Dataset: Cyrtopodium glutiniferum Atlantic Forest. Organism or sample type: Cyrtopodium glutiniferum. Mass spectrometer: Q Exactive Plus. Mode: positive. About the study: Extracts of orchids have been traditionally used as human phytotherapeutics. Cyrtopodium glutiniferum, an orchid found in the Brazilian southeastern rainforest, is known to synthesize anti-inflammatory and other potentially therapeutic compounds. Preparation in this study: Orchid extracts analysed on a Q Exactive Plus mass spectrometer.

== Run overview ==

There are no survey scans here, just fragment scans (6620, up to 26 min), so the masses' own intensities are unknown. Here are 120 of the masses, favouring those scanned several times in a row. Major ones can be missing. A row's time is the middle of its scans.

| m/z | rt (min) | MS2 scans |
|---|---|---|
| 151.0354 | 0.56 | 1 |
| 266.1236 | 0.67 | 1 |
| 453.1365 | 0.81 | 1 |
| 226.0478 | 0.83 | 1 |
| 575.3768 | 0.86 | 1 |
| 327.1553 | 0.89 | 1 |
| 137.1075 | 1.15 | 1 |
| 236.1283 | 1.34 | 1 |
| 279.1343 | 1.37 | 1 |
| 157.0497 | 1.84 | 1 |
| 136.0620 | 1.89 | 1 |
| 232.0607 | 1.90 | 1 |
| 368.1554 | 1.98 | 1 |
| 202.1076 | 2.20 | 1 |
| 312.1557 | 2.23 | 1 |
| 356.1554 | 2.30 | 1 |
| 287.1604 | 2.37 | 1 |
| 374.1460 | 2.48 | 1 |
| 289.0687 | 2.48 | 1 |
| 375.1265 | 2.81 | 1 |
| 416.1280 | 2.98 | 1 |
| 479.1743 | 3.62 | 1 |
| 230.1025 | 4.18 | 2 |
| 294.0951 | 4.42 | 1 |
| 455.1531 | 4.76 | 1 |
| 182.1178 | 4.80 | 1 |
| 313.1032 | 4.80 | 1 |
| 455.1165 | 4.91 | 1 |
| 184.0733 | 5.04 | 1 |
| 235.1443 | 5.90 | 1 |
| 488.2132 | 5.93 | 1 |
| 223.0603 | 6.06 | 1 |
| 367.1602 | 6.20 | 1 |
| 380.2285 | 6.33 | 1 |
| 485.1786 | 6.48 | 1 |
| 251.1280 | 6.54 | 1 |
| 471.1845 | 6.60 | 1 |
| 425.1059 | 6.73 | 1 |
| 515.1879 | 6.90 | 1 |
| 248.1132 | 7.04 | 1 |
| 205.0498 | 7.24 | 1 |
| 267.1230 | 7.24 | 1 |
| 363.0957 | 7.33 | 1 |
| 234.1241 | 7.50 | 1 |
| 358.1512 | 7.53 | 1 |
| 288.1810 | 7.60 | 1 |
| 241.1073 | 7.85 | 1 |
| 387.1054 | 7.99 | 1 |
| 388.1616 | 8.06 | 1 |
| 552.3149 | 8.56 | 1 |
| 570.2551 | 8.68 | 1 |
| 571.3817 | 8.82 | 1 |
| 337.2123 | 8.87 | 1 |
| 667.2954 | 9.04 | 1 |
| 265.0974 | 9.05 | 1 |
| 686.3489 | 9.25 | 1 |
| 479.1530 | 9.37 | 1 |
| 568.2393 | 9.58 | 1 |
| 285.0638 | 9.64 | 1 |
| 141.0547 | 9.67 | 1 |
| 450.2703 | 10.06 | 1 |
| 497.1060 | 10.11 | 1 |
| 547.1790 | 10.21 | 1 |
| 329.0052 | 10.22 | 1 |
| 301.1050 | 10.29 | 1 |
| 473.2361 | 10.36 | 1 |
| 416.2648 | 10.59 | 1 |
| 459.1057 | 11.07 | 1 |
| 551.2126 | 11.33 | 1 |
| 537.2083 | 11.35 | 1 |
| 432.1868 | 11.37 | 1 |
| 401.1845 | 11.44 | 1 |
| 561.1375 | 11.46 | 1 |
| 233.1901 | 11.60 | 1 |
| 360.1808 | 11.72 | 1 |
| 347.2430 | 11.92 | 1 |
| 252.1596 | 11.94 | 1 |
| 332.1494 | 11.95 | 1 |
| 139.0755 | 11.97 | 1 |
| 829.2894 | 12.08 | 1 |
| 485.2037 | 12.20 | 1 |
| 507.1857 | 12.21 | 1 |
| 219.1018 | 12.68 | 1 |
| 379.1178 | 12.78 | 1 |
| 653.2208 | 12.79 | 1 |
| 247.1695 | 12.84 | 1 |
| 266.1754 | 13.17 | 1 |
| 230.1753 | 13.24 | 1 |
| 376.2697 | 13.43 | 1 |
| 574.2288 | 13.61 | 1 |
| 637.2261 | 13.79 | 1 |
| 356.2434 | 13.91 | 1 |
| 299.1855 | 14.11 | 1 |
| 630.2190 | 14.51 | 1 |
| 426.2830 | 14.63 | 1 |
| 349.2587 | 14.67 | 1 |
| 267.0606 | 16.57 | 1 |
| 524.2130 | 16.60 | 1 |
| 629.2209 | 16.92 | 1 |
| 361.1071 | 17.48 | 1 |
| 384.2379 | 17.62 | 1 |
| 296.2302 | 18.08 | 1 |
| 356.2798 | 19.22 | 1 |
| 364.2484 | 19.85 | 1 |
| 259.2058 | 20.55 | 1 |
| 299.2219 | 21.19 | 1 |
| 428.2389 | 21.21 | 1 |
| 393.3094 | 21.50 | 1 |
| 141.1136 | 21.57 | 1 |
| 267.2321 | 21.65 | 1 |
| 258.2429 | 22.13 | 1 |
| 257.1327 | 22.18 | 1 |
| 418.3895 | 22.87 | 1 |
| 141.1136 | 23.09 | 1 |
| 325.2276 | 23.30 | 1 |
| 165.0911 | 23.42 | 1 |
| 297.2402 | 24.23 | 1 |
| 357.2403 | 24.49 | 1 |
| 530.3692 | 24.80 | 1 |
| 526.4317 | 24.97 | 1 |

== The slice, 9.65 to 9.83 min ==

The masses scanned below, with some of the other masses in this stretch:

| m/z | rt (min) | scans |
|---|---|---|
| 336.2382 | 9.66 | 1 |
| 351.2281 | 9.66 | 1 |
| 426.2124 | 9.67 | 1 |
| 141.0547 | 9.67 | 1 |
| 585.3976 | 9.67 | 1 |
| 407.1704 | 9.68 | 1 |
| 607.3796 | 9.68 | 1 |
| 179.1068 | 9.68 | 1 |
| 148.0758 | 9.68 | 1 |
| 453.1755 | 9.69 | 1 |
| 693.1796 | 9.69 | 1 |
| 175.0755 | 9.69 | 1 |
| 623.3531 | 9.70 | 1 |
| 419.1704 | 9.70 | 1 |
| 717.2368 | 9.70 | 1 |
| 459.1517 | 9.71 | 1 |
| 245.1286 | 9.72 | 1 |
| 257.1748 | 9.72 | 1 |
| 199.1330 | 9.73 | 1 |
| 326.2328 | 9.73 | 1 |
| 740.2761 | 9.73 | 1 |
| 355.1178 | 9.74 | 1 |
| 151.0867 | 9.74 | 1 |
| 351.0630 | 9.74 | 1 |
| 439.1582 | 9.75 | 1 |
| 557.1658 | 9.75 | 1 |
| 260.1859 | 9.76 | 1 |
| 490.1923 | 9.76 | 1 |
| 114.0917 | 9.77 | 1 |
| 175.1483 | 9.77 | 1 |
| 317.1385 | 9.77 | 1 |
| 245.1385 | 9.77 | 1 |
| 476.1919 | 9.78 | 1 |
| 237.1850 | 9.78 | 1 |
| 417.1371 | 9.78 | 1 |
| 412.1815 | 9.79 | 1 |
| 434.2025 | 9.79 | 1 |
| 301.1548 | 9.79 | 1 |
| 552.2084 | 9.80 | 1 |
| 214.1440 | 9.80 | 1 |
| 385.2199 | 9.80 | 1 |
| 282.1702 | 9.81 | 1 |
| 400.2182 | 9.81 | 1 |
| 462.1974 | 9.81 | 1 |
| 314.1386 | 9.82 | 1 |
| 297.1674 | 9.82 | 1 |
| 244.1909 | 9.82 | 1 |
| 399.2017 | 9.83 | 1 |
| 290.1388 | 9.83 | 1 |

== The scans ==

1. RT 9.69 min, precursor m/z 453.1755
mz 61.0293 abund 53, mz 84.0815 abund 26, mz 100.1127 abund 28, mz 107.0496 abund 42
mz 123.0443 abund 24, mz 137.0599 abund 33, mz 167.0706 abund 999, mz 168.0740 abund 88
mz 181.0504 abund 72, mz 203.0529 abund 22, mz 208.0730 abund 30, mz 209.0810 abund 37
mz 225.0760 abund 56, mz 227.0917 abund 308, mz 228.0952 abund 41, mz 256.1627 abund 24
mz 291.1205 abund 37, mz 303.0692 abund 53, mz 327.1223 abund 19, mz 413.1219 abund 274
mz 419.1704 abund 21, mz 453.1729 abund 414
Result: Ion formula probably C22H29O10+. Another ion of the same compound would help confirm this. Confidence 0.75.
Peak formulas, by exact mass:
453.1729: C22H29O10+ (precursor)
227.0917: C11H15O5+
225.0760: C11H13O5+
181.0504: C9H9O4+
167.0706: C9H11O3+
107.0496: C7H7O+
61.0293: C2H5O2+

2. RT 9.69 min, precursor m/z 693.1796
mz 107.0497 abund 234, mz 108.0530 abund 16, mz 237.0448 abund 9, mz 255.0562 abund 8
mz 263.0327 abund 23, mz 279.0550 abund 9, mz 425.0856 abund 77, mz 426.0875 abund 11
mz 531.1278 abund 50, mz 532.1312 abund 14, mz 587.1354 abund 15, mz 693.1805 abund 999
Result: Mass differences fit C6H10O5 to 531.1278. Small ions: 107.0497 C7H7O+. Formula: undetermined. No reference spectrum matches.

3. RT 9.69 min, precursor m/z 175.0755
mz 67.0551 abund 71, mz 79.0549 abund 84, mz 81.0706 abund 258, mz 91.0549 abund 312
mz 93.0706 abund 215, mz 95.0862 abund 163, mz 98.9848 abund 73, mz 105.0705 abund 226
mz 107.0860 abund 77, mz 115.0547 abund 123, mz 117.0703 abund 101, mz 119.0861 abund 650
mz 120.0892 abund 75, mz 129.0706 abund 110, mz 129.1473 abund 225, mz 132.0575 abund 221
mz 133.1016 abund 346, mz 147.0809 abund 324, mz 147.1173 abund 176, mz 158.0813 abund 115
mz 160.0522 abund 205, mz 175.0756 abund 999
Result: Ion formula C11H11O2+; adduct and structure open. Confidence 1.00.
Peak formulas, by exact mass:
175.0756: C11H11O2+ (precursor)
160.0522: C10H8O2+•
147.0809: C10H11O+ (loss of CO)
132.0575: C9H8O+•
129.0706: C10H9+ (loss of CH2O2)
119.0861: C9H11+ (loss of C2O2)
117.0703: C9H9+ (loss of C2H2O2)
115.0547: C9H7+ (loss of C2H4O2)
105.0705: C8H9+ (loss of C3H2O2)
93.0706: C7H9+ (loss of C4H2O2)
91.0549: C7H7+ (loss of C4H4O2)
79.0549: C6H7+ (loss of C5H4O2)
67.0551: C5H7+

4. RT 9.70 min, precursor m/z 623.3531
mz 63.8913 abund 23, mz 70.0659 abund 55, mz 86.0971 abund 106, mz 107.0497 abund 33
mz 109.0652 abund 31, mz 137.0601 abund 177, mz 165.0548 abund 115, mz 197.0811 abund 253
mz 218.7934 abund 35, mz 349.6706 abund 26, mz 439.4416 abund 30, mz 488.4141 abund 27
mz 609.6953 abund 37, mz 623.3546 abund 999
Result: C28H52KN6O7+; most likely C28H52N6O7 as [M+K]+. No structure assigned. Confidence 0.84. Class: Carboxylic acids and derivatives. Another ion of the same compound would help confirm this.
Peak formulas, by exact mass:
623.3546: C28H52KN6O7+ (precursor)
137.0601: C8H9O2+
109.0652: C7H9O+
107.0497: C7H7O+
86.0971: C5H12N+
70.0659: C4H8N+

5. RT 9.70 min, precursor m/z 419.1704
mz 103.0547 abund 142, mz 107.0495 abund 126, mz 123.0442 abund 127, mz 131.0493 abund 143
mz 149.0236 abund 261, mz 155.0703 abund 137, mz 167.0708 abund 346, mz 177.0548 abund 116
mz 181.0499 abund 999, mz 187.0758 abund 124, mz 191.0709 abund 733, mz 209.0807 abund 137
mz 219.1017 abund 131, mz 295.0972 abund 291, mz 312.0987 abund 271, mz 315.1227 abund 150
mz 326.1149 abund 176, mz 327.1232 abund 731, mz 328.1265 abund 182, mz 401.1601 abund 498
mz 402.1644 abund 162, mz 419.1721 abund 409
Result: Mass differences fit H2O to 401.1601. Small ions: 149.0236 C8H5O3+, 131.0493 C9H7O+, 123.0442 C7H7O2+, 107.0495 C7H7O+, 103.0547 C8H7+. Commonly read as 149.0236 (phthalate), though other structures fit. Formula: undetermined. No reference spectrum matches.

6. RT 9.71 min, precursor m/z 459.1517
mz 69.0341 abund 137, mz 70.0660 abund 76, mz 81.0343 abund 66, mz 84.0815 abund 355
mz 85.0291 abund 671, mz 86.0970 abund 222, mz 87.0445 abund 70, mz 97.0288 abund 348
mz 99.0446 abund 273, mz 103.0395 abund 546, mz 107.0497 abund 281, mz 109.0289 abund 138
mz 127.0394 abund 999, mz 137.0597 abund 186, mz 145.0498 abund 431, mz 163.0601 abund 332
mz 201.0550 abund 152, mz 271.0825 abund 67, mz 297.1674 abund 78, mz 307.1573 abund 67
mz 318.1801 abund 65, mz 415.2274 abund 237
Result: Small ions: 127.0394 C6H7O3+, 109.0289 C6H5O2+, 107.0497 C7H7O+, 103.0395 C4H7O3+, 99.0446 C5H7O2+, 97.0288 C5H5O2+, 87.0445 C4H7O2+, 86.0970 C5H12N+, 85.0291 C4H5O2+, 84.0815 C5H10N+, 69.0341 C4H5O+. Commonly read as 86.0970 (leucine or isoleucine immonium), 84.0815 (lysine or pipecolate immonium), though other structures fit. Ranked ion formulas (unconfirmed): C21H23N4O8+, score 0.27. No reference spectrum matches.

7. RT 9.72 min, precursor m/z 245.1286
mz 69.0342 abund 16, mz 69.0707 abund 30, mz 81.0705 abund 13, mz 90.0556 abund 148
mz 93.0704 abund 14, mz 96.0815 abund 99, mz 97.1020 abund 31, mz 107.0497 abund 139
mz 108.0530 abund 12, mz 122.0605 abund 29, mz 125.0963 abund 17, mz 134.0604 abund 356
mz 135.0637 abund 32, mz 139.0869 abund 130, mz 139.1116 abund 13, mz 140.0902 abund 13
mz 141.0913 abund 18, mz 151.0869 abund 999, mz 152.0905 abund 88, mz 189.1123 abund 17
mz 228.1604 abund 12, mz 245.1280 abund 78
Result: C14H17N2O2+; most likely C14H16N2O2 as [M+H]+. No structure assigned. Confidence 0.98. Class: Benzene and substituted derivatives.
Peak formulas, by exact mass:
245.1280: C14H17N2O2+ (precursor)
151.0869: C8H11N2O+ (loss of C6H6O)
139.0869: C7H11N2O+
134.0604: C8H8NO+
107.0497: C7H7O+
96.0815: C6H10N+
90.0556: C3H8NO2+

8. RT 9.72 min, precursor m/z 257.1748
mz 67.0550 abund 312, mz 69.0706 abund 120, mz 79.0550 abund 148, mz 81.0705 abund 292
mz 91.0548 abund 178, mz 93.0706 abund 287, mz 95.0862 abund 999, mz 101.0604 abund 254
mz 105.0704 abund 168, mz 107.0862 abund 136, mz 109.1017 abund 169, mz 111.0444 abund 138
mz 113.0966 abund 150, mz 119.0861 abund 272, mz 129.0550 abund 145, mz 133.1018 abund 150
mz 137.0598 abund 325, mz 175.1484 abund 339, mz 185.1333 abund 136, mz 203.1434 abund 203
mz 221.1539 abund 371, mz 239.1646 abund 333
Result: Ion formula C14H25O4+; adduct and structure open. Confidence 1.00.
Peak formulas, by exact mass:
239.1646: C14H23O3+ (loss of H2O)
221.1539: C14H21O2+ (loss of 2 H2O)
203.1434: C14H19O+ (loss of 3 H2O)
185.1333: C14H17+
175.1484: C13H19+
137.0598: C8H9O2+
133.1018: C10H13+
129.0550: C6H9O3+
119.0861: C9H11+
113.0966: C7H13O+
111.0444: C6H7O2+
109.1017: C8H13+
107.0862: C8H11+
105.0704: C8H9+
101.0604: C5H9O2+
95.0862: C7H11+
93.0706: C7H9+
91.0548: C7H7+
81.0705: C6H9+
79.0550: C6H7+
69.0706: C5H9+
67.0550: C5H7+

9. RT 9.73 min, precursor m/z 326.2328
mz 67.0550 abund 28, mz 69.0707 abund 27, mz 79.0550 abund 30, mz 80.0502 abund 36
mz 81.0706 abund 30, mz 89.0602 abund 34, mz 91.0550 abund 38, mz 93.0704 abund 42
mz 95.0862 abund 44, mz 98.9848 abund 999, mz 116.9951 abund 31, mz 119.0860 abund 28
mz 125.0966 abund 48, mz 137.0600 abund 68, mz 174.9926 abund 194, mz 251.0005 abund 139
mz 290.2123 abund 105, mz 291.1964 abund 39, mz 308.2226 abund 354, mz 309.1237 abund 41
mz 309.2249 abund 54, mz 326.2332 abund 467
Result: C18H32NO4+; most likely C18H31NO4 as [M+H]+. No structure assigned. Much of the strong signal is not assigned to this ion.

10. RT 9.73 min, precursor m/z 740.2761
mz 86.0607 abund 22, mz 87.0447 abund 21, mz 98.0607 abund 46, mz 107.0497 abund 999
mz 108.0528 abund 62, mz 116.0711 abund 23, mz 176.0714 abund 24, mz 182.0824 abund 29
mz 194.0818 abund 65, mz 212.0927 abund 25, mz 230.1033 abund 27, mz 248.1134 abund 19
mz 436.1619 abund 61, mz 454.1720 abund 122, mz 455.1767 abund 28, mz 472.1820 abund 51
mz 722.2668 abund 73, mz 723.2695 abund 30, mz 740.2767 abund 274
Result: Ion formula probably C34H46NO17+. Confidence 0.65.
Peak formulas, by exact mass:
740.2767: C34H46NO17+ (precursor)
722.2668: C34H44NO16+ (loss of H2O)
472.1820: C21H30NO11+
454.1720: C21H28NO10+
436.1619: C21H26NO9+
194.0818: C10H12NO3+
107.0497: C7H7O+
98.0607: C5H8NO+

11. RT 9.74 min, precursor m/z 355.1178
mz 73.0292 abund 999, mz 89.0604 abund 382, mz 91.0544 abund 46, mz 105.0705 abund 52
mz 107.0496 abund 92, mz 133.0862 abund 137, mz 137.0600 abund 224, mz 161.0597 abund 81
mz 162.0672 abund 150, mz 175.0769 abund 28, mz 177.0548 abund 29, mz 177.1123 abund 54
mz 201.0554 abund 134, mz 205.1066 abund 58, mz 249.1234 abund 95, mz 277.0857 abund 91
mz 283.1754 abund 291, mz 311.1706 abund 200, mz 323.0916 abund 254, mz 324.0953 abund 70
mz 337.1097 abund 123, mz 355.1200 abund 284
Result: Ion formula C20H19O6+; adduct and structure open. Confidence 0.99.
Ranked candidates:
COc1cc(C2Oc3c(OC)cc(C=CC=O)cc3C2C=O)ccc1O as [M+H]+ (0.10)
COC(=O)C=Cc1ccc2c(c1)OC(CO)C(c1ccc(O)c(OC)c1)O2 as [M+H-H2O]+ (0.08)
none of these (0.82)
Peak formulas, by exact mass:
355.1200: C20H19O6+ (precursor)
201.0554: C12H9O3+
161.0597: C10H9O2+
137.0600: C8H9O2+
107.0496: C7H7O+
105.0705: C8H9+
91.0544: C7H7+
89.0604: C4H9O2+
73.0292: C3H5O2+

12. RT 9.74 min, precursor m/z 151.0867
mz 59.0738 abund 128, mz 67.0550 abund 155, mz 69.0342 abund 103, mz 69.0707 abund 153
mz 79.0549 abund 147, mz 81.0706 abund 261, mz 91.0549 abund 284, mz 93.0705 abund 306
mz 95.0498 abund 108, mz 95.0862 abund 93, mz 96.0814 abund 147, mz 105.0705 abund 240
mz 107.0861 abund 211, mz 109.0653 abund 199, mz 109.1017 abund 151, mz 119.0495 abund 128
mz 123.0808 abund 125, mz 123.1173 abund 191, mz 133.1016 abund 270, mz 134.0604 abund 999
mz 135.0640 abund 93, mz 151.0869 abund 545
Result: Ion formula C8H11N2O+; adduct and structure open. Confidence 0.99.
Peak formulas, by exact mass:
151.0869: C8H11N2O+ (precursor)
134.0604: C8H8NO+ (loss of NH3)
109.0653: C7H9O+ (loss of CH2N2)
96.0814: C6H10N+ (loss of C2HNO)
95.0862: C7H11+ (loss of CN2O)
95.0498: C6H7O+ (loss of C2H4N2)
93.0705: C7H9+ (loss of CH2N2O)
91.0549: C7H7+ (loss of CH4N2O)
81.0706: C6H9+ (loss of C2H2N2O)
79.0549: C6H7+ (loss of C2H4N2O)
69.0707: C5H9+ (loss of C3H2N2O)
69.0342: C4H5O+ (loss of C4H6N2)
67.0550: C5H7+ (loss of C3H4N2O)

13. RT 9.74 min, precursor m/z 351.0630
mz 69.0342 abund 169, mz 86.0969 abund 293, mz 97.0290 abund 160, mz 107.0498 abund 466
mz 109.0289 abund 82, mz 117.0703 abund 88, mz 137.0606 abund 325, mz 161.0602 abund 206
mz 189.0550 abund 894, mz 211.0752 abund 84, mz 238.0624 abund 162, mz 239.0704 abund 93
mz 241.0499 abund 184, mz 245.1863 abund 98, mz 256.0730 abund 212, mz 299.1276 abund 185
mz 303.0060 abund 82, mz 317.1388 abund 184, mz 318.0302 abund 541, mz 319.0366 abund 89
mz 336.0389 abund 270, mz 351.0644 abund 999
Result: Small ions: 137.0606 C8H9O2+, 117.0703 C9H9+, 109.0289 C6H5O2+, 107.0498 C7H7O+, 97.0290 C5H5O2+, 86.0969 C5H12N+, 69.0342 C4H5O+. Commonly read as 86.0969 (leucine or isoleucine immonium), though other structures fit. Formula: undetermined. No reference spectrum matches.

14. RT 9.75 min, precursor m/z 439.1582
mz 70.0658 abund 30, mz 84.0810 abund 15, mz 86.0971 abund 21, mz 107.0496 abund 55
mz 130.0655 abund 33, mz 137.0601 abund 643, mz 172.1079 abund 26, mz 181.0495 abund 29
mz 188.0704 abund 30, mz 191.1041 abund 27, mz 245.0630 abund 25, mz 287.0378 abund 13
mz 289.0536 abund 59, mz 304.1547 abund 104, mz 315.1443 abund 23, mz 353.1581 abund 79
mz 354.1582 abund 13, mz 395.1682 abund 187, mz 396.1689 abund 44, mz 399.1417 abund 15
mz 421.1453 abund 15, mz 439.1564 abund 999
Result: Mass differences fit C3H2O3 to 353.1581. Small ions: 130.0655 C9H8N+, 107.0496 C7H7O+. Formula: undetermined. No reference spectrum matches.

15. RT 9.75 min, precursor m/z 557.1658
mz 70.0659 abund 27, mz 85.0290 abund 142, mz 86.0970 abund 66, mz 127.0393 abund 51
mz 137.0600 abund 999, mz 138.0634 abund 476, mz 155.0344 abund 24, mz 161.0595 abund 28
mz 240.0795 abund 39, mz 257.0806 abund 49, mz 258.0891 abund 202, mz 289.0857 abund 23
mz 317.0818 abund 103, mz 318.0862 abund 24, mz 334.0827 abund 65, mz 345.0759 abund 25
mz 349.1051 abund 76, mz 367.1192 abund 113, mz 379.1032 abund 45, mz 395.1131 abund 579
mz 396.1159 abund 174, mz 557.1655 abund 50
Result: Ion formula probably C28H29O12+. Confidence 0.67.
Peak formulas, by exact mass:
557.1655: C28H29O12+ (precursor)
395.1131: C22H19O7+
379.1032: C18H19O9+
367.1192: C21H19O6+
317.0818: C20H13O4+
258.0891: C15H14O4+•
137.0600: C8H9O2+
127.0393: C6H7O3+
85.0290: C4H5O2+

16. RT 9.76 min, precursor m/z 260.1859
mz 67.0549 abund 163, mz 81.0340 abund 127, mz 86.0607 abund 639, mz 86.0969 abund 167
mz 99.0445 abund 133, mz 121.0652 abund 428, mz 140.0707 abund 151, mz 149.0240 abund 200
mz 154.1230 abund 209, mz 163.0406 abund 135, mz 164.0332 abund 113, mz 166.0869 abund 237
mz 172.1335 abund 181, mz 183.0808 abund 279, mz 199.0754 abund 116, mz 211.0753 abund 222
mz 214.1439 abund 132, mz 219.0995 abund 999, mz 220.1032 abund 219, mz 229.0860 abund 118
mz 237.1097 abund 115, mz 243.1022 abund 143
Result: Ion formula probably C13H26NO4+.

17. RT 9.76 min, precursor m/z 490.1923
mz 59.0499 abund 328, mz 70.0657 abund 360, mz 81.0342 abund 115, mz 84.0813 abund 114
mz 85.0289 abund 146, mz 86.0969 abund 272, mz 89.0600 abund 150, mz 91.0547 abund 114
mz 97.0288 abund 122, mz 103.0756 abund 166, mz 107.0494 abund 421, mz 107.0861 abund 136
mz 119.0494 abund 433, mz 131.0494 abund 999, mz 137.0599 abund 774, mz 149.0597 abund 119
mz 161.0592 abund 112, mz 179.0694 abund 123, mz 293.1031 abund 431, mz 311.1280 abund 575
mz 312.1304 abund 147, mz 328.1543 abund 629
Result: Ion formula probably C21H32NO12+. Confidence 0.69.
Peak formulas, by exact mass:
293.1031: C15H17O6+
149.0597: C9H9O2+
137.0599: C8H9O2+
131.0494: C9H7O+
119.0494: C8H7O+
107.0861: C8H11+
107.0494: C7H7O+
103.0756: C5H11O2+
97.0288: C5H5O2+
91.0547: C7H7+
89.0600: C4H9O2+
85.0289: C4H5O2+
81.0342: C5H5O+
59.0499: C3H7O+

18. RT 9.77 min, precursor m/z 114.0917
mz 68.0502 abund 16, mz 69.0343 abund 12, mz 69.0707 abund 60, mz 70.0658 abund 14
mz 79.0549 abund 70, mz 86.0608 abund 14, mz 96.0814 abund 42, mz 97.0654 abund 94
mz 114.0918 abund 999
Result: C6H12NO+; most likely C6H11NO as [M+H]+. No structure assigned. Confidence 0.87.
Ranked candidates for C6H11NO [M+H]+:
Caprolactam, OC1=NCCCCC1 (0.35)
none of these (0.65)
Peak formulas, by exact mass:
114.0918: C6H12NO+ (precursor)
97.0654: C6H9O+ (loss of NH3)
96.0814: C6H10N+ (loss of H2O)
86.0608: C4H8NO+ (loss of C2H4)
79.0549: C6H7+ (loss of H2O + NH3)
70.0658: C4H8N+ (loss of C2H4O)
69.0707: C5H9+ (loss of CH3NO)
69.0343: C4H5O+ (loss of C2H7N)
68.0502: C4H6N+ (loss of C2H6O)

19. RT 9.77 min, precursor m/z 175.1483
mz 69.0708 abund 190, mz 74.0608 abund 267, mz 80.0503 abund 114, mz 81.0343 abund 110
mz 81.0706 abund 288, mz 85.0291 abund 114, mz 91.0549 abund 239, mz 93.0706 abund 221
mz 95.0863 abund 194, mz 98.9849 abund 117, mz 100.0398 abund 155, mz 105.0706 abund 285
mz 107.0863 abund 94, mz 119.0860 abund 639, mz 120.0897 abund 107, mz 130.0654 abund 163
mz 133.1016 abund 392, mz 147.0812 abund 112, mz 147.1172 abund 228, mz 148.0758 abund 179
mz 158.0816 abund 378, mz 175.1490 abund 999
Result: Mass differences fit C2H4 to 147.1172, C3H6 to 133.1016, C4H8 to 119.0860, C5H8 to 107.0863. Small ions: 147.1172 C11H15+, 133.1016 C10H13+, 119.0860 C9H11+, 107.0863 C8H11+, 105.0706 C8H9+, 95.0863 C7H11+, 93.0706 C7H9+, 91.0549 C7H7+, 81.0706 C6H9+. Commonly read as 91.0549 (benzyl or tropylium), though other structures fit. Formula: undetermined. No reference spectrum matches.

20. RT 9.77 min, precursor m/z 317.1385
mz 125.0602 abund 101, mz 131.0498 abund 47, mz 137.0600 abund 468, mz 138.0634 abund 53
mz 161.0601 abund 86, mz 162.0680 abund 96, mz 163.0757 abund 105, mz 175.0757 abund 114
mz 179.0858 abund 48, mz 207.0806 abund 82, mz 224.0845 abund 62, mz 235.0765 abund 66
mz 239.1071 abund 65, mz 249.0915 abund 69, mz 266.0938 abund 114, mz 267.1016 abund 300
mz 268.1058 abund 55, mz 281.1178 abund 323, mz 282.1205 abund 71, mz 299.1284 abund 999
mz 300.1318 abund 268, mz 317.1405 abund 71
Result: Ion formula C18H21O5+; adduct and structure open. Confidence 1.00.
Peak formulas, by exact mass:
317.1405: C18H21O5+ (precursor)
299.1284: C18H19O4+ (loss of H2O)
281.1178: C18H17O3+ (loss of 2 H2O)
249.0915: C17H13O2+
239.1071: C16H15O2+ (loss of C2H6O3)
235.0765: C16H11O2+
207.0806: C15H11O+
179.0858: C14H11+
175.0757: C11H11O2+
163.0757: C10H11O2+
161.0601: C10H9O2+
137.0600: C8H9O2+
131.0498: C9H7O+
125.0602: C7H9O2+

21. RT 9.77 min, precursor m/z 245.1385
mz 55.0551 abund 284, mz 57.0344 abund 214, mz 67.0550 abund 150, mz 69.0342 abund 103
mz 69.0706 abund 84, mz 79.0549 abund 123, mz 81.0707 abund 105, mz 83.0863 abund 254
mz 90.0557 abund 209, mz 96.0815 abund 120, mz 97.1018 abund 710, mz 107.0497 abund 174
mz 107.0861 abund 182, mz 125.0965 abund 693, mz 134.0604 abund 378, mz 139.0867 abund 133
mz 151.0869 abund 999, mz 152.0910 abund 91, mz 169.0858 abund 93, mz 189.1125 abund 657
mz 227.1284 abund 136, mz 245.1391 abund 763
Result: Ion formula C12H21O5+; adduct and structure open. Confidence 1.00.
Peak formulas, by exact mass:
245.1391: C12H21O5+ (precursor)
227.1284: C12H19O4+ (loss of H2O)
189.1125: C9H17O4+ (loss of C3H4O)
169.0858: C9H13O3+ (loss of C3H8O2)
125.0965: C8H13O+
107.0861: C8H11+
107.0497: C7H7O+
97.1018: C7H13+
83.0863: C6H11+
81.0707: C6H9+
79.0549: C6H7+
69.0706: C5H9+
69.0342: C4H5O+
67.0550: C5H7+
57.0344: C3H5O+
55.0551: C4H7+

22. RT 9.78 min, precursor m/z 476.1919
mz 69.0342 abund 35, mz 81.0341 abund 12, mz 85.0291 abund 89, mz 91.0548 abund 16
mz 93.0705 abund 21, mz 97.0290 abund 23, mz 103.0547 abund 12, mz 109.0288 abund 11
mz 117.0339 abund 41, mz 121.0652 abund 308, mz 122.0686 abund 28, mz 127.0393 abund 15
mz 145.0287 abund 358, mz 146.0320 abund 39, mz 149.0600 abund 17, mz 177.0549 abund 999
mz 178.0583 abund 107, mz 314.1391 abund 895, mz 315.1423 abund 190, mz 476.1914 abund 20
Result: C24H30NO9+; most likely C24H29NO9 as [M+H]+. No structure assigned. Confidence 0.98. Class: Organooxygen compounds.
Ranked candidates for C24H29NO9 [M+H]+:
COc1cc(C=CC(=O)NCCc2ccc(O)cc2)ccc1OC1OC(CO)C(O)C(O)C1O (0.47)
N-feruloyl tyramine-4-O-glucoside, COc1cc(C=CC(=O)NCCc2ccc(OC3OC(CO)C(O)C(O)C3O)cc2)ccc1O (0.30)
none of these (0.23)
Peak formulas, by exact mass:
476.1914: C24H30NO9+ (precursor)
314.1391: C18H20NO4+
177.0549: C10H9O3+
145.0287: C9H5O2+
121.0652: C8H9O+
117.0339: C8H5O+
85.0291: C4H5O2+

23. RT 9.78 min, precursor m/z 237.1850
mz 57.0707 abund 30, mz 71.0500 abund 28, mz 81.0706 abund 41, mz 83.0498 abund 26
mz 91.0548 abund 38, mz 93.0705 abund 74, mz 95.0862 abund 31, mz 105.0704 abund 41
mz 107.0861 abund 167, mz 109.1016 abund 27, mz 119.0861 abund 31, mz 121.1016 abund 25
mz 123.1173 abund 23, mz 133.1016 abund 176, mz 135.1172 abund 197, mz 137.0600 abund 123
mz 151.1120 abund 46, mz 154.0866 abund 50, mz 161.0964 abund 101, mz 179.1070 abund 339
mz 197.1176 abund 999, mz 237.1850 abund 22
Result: C15H25O2+; most likely C15H24O2 as [M+H]+. No structure assigned. Much of the strong signal is not assigned to this ion.

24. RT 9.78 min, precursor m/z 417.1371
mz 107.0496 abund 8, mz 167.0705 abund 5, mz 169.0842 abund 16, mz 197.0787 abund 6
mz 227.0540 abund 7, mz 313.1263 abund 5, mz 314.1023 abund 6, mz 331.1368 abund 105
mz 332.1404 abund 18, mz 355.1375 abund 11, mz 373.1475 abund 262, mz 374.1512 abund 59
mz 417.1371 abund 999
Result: C16H26NaO11+; most likely C16H26O11 as [M+Na]+. No structure assigned. Confidence 0.98.
Peak formulas, by exact mass:
417.1371: C16H26NaO11+ (precursor)
373.1475: C15H26NaO9+ (loss of CO2)
355.1375: C15H24NaO8+ (loss of CH2O3)
331.1368: C13H24NaO8+ (loss of C3H2O3)
169.0842: C7H14NaO3+

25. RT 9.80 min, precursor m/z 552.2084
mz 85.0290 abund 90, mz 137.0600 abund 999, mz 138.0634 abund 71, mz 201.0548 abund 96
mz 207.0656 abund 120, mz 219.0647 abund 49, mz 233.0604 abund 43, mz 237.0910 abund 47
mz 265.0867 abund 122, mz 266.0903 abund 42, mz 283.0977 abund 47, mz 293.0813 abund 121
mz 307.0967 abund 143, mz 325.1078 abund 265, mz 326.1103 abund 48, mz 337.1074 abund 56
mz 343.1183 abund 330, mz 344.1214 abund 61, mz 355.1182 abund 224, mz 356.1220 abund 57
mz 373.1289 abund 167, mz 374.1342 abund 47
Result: [M+NH4]+ of C26H30O12; a weak lead is Aegineoside, COc1cc(C2Oc3c(OC)cc(C=CC(=O)O)cc3C2CO)ccc1OC1OC(CO)C(O)C(O)C1O or something close to it. Confidence 0.51.
Peak formulas, by exact mass:
373.1289: C20H21O7+
355.1182: C20H19O6+
343.1183: C19H19O6+
325.1078: C19H17O5+
293.0813: C18H13O4+
283.0977: C17H15O4+
265.0867: C17H13O3+
233.0604: C16H9O2+
207.0656: C11H11O4+
201.0548: C12H9O3+
137.0600: C8H9O2+
85.0290: C4H5O2+

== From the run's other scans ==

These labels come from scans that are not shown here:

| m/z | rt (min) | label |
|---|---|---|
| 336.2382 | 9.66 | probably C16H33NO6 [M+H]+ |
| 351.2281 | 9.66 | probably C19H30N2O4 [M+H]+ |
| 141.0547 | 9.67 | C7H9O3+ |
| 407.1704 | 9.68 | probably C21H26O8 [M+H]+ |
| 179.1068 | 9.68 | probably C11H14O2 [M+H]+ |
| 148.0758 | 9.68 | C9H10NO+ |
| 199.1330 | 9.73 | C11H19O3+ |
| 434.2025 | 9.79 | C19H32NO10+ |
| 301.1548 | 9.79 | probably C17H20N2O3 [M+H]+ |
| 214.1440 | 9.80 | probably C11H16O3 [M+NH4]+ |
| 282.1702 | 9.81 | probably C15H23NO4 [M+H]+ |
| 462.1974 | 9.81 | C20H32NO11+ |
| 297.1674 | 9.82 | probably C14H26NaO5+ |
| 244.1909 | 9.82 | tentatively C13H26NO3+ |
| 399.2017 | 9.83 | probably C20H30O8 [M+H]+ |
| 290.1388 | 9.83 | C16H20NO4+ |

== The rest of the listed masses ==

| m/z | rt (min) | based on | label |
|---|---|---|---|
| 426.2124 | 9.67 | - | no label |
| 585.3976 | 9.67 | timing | probably [M+H]+ of the molecule that gives 623.3531 (C28H52N6O7) |
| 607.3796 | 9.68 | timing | probably [M+Na]+ of the molecule that gives 623.3531 (C28H52N6O7) |
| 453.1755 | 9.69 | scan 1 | tentatively C22H29O10+ |
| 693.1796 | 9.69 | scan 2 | no label |
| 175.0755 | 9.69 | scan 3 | C11H11O2+ |
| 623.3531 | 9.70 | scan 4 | probably C28H52N6O7 [M+K]+ |
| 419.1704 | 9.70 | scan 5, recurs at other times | no label (perhaps background, or a peak's tail) |
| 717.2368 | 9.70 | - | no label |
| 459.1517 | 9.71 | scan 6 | no label |
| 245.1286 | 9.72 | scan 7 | probably C14H16N2O2 [M+H]+ |
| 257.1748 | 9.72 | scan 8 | C14H25O4+ |
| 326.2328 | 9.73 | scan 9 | probably C18H31NO4 [M+H]+ (the spectrum may be mixed) |
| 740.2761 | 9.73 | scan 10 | tentatively C34H46NO17+ |
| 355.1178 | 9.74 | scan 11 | C20H19O6+ |
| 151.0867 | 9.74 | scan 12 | C8H11N2O+ |
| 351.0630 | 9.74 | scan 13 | no label |
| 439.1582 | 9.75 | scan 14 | no label |
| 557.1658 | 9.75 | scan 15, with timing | tentatively C28H29O12+, though it may just be [M+Na]+ of the molecule that gives 552.2084 (tentatively Aegineoside or an isomer) |
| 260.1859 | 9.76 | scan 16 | tentatively C13H26NO4+ |
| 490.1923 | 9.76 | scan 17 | tentatively C21H32NO12+ |
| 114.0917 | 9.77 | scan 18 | probably C6H11NO [M+H]+ |
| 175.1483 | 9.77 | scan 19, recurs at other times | no label (perhaps background, or a peak's tail) |
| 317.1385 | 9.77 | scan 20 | C18H21O5+ |
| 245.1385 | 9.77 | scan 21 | C12H21O5+ |
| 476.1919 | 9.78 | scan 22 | probably C24H29NO9 [M+H]+ |
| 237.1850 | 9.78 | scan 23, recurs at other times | probably C15H24O2 [M+H]+ (the spectrum may be mixed) (perhaps background, or a peak's tail) |
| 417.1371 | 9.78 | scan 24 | probably C16H26O11 [M+Na]+ |
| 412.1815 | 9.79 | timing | probably [M+NH4]+ of the molecule that gives 417.1371 (C16H26O11) |
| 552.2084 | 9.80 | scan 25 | tentatively Aegineoside or an isomer, C26H30O12 [M+NH4]+ |
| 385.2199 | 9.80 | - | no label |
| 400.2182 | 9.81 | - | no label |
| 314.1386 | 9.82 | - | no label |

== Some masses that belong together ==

- At 9.70 min, 3 masses probably come from one molecule, C28H52N6O7: 623.3531 [M+K]+, 585.3976 [M+H]+ and 607.3796 [M+Na]+.
- At 9.78 min, 2 masses probably come from one molecule, C16H26O11: 417.1371 [M+Na]+ and 412.1815 [M+NH4]+.